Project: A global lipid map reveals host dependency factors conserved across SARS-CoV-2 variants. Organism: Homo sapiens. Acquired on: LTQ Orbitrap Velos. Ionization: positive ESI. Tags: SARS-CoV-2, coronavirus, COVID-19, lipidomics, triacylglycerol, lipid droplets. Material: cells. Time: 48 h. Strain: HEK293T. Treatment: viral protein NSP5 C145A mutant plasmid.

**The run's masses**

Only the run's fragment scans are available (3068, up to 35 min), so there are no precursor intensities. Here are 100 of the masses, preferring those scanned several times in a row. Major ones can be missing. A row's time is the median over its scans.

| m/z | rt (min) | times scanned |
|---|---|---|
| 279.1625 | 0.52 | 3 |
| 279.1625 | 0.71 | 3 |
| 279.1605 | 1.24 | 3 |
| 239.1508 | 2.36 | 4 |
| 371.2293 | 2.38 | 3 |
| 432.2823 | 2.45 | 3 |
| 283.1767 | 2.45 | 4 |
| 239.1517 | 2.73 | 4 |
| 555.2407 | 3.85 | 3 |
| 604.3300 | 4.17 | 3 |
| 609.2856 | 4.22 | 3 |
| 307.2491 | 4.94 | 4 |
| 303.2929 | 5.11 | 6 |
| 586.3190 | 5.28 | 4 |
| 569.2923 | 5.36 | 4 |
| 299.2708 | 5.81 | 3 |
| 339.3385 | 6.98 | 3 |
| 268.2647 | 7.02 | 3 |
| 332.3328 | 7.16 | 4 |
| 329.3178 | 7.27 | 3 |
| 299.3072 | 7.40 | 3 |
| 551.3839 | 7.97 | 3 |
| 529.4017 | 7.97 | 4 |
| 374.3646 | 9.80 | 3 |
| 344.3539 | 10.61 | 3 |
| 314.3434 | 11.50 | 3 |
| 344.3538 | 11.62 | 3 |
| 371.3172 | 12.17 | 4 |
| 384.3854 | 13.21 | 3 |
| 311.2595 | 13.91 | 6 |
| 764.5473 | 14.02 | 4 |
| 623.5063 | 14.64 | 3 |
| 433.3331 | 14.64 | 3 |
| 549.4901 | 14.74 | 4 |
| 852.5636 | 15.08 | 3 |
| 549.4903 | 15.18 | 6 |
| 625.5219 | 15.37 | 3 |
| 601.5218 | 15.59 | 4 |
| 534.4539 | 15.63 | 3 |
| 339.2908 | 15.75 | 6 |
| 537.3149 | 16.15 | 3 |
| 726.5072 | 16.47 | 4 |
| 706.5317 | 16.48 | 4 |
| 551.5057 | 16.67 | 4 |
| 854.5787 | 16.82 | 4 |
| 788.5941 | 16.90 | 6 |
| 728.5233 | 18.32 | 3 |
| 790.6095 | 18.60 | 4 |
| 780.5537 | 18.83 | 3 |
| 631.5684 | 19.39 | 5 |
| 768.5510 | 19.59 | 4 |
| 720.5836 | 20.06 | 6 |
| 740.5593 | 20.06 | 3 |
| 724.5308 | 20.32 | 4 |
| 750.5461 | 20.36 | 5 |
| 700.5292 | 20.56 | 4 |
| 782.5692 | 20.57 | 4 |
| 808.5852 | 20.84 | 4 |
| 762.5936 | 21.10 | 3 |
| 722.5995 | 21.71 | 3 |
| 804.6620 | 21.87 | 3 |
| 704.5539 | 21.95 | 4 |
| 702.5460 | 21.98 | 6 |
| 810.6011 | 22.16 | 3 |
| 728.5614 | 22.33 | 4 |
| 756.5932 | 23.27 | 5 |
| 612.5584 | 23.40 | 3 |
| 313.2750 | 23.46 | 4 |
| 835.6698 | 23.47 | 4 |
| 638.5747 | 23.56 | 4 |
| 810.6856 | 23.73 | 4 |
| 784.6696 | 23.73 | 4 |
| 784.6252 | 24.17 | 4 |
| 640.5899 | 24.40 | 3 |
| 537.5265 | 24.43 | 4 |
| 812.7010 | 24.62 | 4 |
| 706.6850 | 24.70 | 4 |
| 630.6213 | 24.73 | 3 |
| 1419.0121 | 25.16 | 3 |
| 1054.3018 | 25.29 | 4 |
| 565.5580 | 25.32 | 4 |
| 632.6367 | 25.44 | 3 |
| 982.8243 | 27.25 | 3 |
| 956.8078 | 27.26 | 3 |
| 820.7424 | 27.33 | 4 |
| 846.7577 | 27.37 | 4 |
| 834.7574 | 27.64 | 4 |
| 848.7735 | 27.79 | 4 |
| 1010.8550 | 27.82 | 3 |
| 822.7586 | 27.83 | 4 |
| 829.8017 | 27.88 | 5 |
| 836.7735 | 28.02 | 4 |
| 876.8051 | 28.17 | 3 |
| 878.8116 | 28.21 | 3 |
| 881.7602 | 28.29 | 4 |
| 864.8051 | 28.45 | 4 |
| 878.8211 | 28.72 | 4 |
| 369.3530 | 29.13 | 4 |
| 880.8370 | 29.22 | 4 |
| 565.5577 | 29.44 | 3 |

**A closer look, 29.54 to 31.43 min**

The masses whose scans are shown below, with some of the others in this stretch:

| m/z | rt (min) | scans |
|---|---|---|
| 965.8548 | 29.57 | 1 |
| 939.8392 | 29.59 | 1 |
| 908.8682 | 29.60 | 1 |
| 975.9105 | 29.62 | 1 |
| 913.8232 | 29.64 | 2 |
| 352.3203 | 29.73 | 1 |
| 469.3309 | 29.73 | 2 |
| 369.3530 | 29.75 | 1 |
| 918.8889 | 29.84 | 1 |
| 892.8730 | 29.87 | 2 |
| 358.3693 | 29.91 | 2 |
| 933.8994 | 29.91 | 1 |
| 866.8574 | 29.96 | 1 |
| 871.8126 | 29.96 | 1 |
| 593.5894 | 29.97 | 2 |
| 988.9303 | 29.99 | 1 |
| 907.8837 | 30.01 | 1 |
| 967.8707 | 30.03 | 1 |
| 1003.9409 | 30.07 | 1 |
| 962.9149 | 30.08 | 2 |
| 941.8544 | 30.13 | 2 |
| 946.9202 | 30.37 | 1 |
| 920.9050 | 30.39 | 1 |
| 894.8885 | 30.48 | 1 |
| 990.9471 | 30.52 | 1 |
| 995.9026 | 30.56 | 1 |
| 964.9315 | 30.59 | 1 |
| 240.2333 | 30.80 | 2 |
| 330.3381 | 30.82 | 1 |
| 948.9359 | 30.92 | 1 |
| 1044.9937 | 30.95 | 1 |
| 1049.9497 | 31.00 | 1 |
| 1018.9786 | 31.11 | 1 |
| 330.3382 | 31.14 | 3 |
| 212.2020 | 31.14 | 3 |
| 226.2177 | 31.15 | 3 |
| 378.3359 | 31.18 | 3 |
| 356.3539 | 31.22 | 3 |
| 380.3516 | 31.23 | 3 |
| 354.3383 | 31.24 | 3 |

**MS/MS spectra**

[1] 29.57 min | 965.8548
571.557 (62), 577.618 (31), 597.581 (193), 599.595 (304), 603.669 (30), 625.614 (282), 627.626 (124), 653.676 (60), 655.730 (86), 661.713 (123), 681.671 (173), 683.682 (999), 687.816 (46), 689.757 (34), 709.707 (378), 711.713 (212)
Tentative composition C61H114NaO6+. A better scan would help confirm this.

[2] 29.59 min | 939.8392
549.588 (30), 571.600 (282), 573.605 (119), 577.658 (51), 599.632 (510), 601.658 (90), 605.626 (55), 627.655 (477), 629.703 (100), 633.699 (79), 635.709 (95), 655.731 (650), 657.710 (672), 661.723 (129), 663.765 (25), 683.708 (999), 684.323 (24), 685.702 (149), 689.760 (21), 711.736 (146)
Tentative composition C61H111O6+. A better scan would help confirm this.

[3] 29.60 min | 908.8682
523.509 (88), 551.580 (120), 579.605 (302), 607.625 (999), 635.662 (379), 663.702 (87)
Composition C57H114NO6+; not identified further.

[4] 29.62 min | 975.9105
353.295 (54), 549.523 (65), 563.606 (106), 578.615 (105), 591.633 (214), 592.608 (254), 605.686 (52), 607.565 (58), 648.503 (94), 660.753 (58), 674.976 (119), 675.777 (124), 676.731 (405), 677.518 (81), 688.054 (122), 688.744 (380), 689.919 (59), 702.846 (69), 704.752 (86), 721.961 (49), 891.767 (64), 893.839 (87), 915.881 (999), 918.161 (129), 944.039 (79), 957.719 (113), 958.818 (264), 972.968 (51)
Tentative composition C61H119N2O6+. This ion alone may not settle the call.

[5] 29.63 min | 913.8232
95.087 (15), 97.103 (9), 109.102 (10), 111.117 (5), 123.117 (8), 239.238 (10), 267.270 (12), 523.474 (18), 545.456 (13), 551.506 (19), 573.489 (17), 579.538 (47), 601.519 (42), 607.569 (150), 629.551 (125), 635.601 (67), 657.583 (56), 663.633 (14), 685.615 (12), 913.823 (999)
Ion C57H110NaO6+, likely [M+Na]+ of C57H110O6; structure open. (p = 0.98). Likely class: Glycerolipids.
Peaks:
  109.102 C8H13+
  123.117 C9H15+
  239.238 C16H31O+
  267.270 C18H35O+
  523.474 C33H63O4+
  545.456 C33H62NaO4+
  551.506 C35H67O4+
  573.489 C35H66NaO4+
  579.538 C37H71O4+
  601.519 C37H70NaO4+
  607.569 C39H75O4+
  629.551 C39H74NaO4+
  635.601 C41H79O4+
  657.583 C41H78NaO4+
  663.633 C43H83O4+
  685.615 C43H82NaO4+
  913.823 precursor

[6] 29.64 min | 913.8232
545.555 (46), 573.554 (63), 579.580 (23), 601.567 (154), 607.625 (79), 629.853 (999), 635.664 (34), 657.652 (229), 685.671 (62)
Composition C57H110NaO6+; not identified further. A better scan would help confirm this. Some main peaks are unassigned, so the spectrum may be mixed.

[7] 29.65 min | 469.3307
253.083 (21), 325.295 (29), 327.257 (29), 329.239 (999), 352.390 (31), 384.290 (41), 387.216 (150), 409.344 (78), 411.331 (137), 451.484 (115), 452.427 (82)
Tentative composition C28H46NaO4+. A better scan would help confirm this. Some main peaks are unassigned, so the spectrum may be mixed.

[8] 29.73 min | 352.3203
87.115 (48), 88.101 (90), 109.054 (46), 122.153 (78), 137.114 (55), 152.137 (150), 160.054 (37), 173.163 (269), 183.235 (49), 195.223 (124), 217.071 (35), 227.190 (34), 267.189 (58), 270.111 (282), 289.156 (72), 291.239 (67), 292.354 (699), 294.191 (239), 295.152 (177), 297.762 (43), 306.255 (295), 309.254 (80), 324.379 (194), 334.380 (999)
Tentative composition C20H43NNaO2+. This ion alone may not settle the call. Some main peaks are unassigned, so the spectrum may be mixed.

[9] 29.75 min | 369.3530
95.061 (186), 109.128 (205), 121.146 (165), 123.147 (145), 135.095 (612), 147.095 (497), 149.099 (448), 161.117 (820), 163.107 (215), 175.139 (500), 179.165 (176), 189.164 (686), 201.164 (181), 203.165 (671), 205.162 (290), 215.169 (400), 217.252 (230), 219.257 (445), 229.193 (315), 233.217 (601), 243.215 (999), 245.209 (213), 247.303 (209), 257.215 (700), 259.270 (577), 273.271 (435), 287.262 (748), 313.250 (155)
Composition C27H45+; not identified further. A better scan would help confirm this. Some main peaks are unassigned, so the spectrum may be mixed.

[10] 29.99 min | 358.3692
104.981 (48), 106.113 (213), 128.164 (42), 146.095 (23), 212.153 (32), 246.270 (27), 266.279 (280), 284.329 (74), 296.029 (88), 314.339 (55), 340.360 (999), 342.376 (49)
Composition C22H48NO2+; not identified further. (p = 0.96).
Peaks:
  340.360 C22H46NO+ loss of H2O

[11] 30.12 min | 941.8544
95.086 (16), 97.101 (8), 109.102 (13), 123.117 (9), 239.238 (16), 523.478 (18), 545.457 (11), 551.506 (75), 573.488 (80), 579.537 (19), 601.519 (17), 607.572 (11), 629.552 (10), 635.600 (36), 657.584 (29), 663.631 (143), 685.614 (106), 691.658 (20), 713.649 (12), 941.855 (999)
Tentative composition C59H114NaO6+.
Peaks:
  95.086 C7H11+
  97.101 C7H13+
  109.102 C8H13+
  123.117 C9H15+
  239.238 C16H31O+
  545.457 C33H62NaO4+
  551.506 C35H67O4+
  573.488 C35H66NaO4+
  601.519 C37H70NaO4+
  629.552 C39H74NaO4+
  657.584 C41H78NaO4+
  685.614 C43H82NaO4+
  941.855 precursor

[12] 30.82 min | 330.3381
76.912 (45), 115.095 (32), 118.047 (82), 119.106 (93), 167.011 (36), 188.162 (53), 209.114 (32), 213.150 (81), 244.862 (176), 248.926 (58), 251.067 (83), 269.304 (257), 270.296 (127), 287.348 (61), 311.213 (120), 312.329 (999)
Composition C20H44NO2+; not identified further. (p = 0.98).
Peaks:
  119.106 C6H15O2+
  312.329 C20H42NO+ loss of H2O

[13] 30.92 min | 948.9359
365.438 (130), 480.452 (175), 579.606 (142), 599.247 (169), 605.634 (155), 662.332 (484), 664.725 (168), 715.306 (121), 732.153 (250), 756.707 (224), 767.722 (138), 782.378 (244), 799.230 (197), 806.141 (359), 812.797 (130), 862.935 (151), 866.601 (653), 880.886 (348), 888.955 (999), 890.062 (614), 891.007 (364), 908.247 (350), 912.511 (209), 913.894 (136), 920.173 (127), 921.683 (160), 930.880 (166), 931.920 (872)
Tentative composition C61H122NO5+.

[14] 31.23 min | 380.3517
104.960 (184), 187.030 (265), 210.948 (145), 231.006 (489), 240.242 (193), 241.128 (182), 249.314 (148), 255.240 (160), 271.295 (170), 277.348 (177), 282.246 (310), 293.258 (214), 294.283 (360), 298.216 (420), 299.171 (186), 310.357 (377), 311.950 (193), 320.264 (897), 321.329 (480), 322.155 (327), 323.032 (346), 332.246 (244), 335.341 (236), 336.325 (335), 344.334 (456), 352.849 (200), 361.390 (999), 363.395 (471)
Tentative composition C22H47NNaO2+. This ion alone may not settle the call. Some main peaks are unassigned, so the spectrum may be mixed.

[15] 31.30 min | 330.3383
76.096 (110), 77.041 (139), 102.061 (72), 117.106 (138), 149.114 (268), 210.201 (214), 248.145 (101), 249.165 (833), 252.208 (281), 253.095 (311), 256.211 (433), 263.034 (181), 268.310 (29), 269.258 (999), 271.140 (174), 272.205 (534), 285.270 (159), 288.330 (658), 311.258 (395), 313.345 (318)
Tentative composition C20H44NO2+. Some main peaks are unassigned, so the spectrum may be mixed.

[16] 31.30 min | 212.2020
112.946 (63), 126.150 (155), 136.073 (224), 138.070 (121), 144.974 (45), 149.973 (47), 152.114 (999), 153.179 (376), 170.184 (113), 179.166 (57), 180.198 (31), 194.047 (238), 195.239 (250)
Tentative composition C13H26NO+. A better scan would help confirm this. Some main peaks are unassigned, so the spectrum may be mixed.

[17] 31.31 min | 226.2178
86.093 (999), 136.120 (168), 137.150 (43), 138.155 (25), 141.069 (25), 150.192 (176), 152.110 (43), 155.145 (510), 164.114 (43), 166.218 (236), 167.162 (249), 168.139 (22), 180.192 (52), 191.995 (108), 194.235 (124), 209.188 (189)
Tentative composition C14H28NO+. A better scan would help confirm this. Some main peaks are unassigned, so the spectrum may be mixed.

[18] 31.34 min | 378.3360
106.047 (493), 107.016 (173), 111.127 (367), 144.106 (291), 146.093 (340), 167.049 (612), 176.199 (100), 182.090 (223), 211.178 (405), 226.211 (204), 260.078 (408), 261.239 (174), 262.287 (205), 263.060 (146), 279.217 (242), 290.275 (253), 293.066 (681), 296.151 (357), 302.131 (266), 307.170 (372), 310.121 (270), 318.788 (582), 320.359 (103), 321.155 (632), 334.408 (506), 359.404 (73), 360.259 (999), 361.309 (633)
Tentative composition C22H45NNaO2+. This ion alone may not settle the call. Some main peaks are unassigned, so the spectrum may be mixed.

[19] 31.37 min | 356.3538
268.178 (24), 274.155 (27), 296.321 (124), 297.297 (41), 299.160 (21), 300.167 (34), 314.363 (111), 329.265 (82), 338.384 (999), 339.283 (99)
Composition C22H46NO2+; not identified further. Some main peaks are unassigned, so the spectrum may be mixed.

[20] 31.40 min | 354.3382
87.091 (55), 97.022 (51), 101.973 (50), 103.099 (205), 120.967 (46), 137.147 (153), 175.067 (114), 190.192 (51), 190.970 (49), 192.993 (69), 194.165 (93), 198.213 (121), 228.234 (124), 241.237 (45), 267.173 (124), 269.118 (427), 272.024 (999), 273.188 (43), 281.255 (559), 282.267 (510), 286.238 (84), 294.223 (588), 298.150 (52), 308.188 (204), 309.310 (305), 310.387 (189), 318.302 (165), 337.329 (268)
Tentative composition C22H44NO2+. Some main peaks are unassigned, so the spectrum may be mixed.

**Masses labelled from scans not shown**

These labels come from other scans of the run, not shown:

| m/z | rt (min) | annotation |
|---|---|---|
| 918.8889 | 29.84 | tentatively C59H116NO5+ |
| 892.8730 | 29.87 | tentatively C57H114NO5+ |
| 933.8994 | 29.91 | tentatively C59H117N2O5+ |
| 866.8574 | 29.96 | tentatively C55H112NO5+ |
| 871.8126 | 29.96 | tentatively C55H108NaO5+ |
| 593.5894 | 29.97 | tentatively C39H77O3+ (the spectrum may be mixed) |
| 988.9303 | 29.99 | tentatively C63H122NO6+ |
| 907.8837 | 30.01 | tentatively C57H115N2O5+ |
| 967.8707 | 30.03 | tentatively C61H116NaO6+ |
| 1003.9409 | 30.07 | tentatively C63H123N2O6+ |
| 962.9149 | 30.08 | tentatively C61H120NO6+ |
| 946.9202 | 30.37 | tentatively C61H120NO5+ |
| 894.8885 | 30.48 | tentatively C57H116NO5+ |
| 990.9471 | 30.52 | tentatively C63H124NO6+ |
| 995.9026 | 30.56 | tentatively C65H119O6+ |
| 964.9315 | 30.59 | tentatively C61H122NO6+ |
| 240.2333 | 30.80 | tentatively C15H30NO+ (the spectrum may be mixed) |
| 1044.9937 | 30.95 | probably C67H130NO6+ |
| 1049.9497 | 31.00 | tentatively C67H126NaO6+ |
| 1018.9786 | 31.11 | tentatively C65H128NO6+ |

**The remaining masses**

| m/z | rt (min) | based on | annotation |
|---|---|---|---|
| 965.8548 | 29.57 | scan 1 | tentatively C61H114NaO6+ |
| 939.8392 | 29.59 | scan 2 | tentatively C61H111O6+ |
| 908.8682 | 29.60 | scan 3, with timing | probably [M+NH4]+ of the molecule that gives 913.8232 (C57H110O6) |
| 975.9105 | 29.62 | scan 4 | tentatively C61H119N2O6+ |
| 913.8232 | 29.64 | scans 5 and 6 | probably C57H110O6 [M+Na]+ |
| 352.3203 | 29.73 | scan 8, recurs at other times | tentatively C20H43NNaO2+ (the spectrum may be mixed) (perhaps background, or a peak's tail) |
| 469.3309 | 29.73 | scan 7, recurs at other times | tentatively C28H46NaO4+ (the spectrum may be mixed) (perhaps background, or a peak's tail) |
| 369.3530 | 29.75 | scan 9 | probably C27H45+ (the spectrum may be mixed) |
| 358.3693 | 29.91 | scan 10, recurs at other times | C22H48NO2+ (perhaps background, or a peak's tail) |
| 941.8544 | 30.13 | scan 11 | tentatively C59H114NaO6+ |
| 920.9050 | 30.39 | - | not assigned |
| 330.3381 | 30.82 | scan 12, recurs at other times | C20H44NO2+ (perhaps background, or a peak's tail) |
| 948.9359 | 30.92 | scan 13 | tentatively C61H122NO5+ |
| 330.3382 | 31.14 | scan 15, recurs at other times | tentatively C20H44NO2+ (the spectrum may be mixed) (perhaps background, or a peak's tail) |
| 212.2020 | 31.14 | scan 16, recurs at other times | tentatively C13H26NO+ (the spectrum may be mixed) (perhaps background, or a peak's tail) |
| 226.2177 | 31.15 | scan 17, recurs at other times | tentatively C14H28NO+ (the spectrum may be mixed) (perhaps background, or a peak's tail) |
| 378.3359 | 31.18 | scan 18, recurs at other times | tentatively C22H45NNaO2+ (the spectrum may be mixed) (perhaps background, or a peak's tail) |
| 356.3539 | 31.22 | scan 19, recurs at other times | probably C22H46NO2+ (the spectrum may be mixed) (perhaps background, or a peak's tail) |
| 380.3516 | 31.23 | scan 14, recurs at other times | tentatively C22H47NNaO2+ (the spectrum may be mixed) (perhaps background, or a peak's tail) |
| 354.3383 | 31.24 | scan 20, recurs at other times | tentatively C22H44NO2+ (the spectrum may be mixed) (perhaps background, or a peak's tail) |

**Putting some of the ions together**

- At 29.64 min, 2 masses probably come from one molecule, C57H110O6: 913.8232 [M+Na]+ and 908.8682 [M+NH4]+.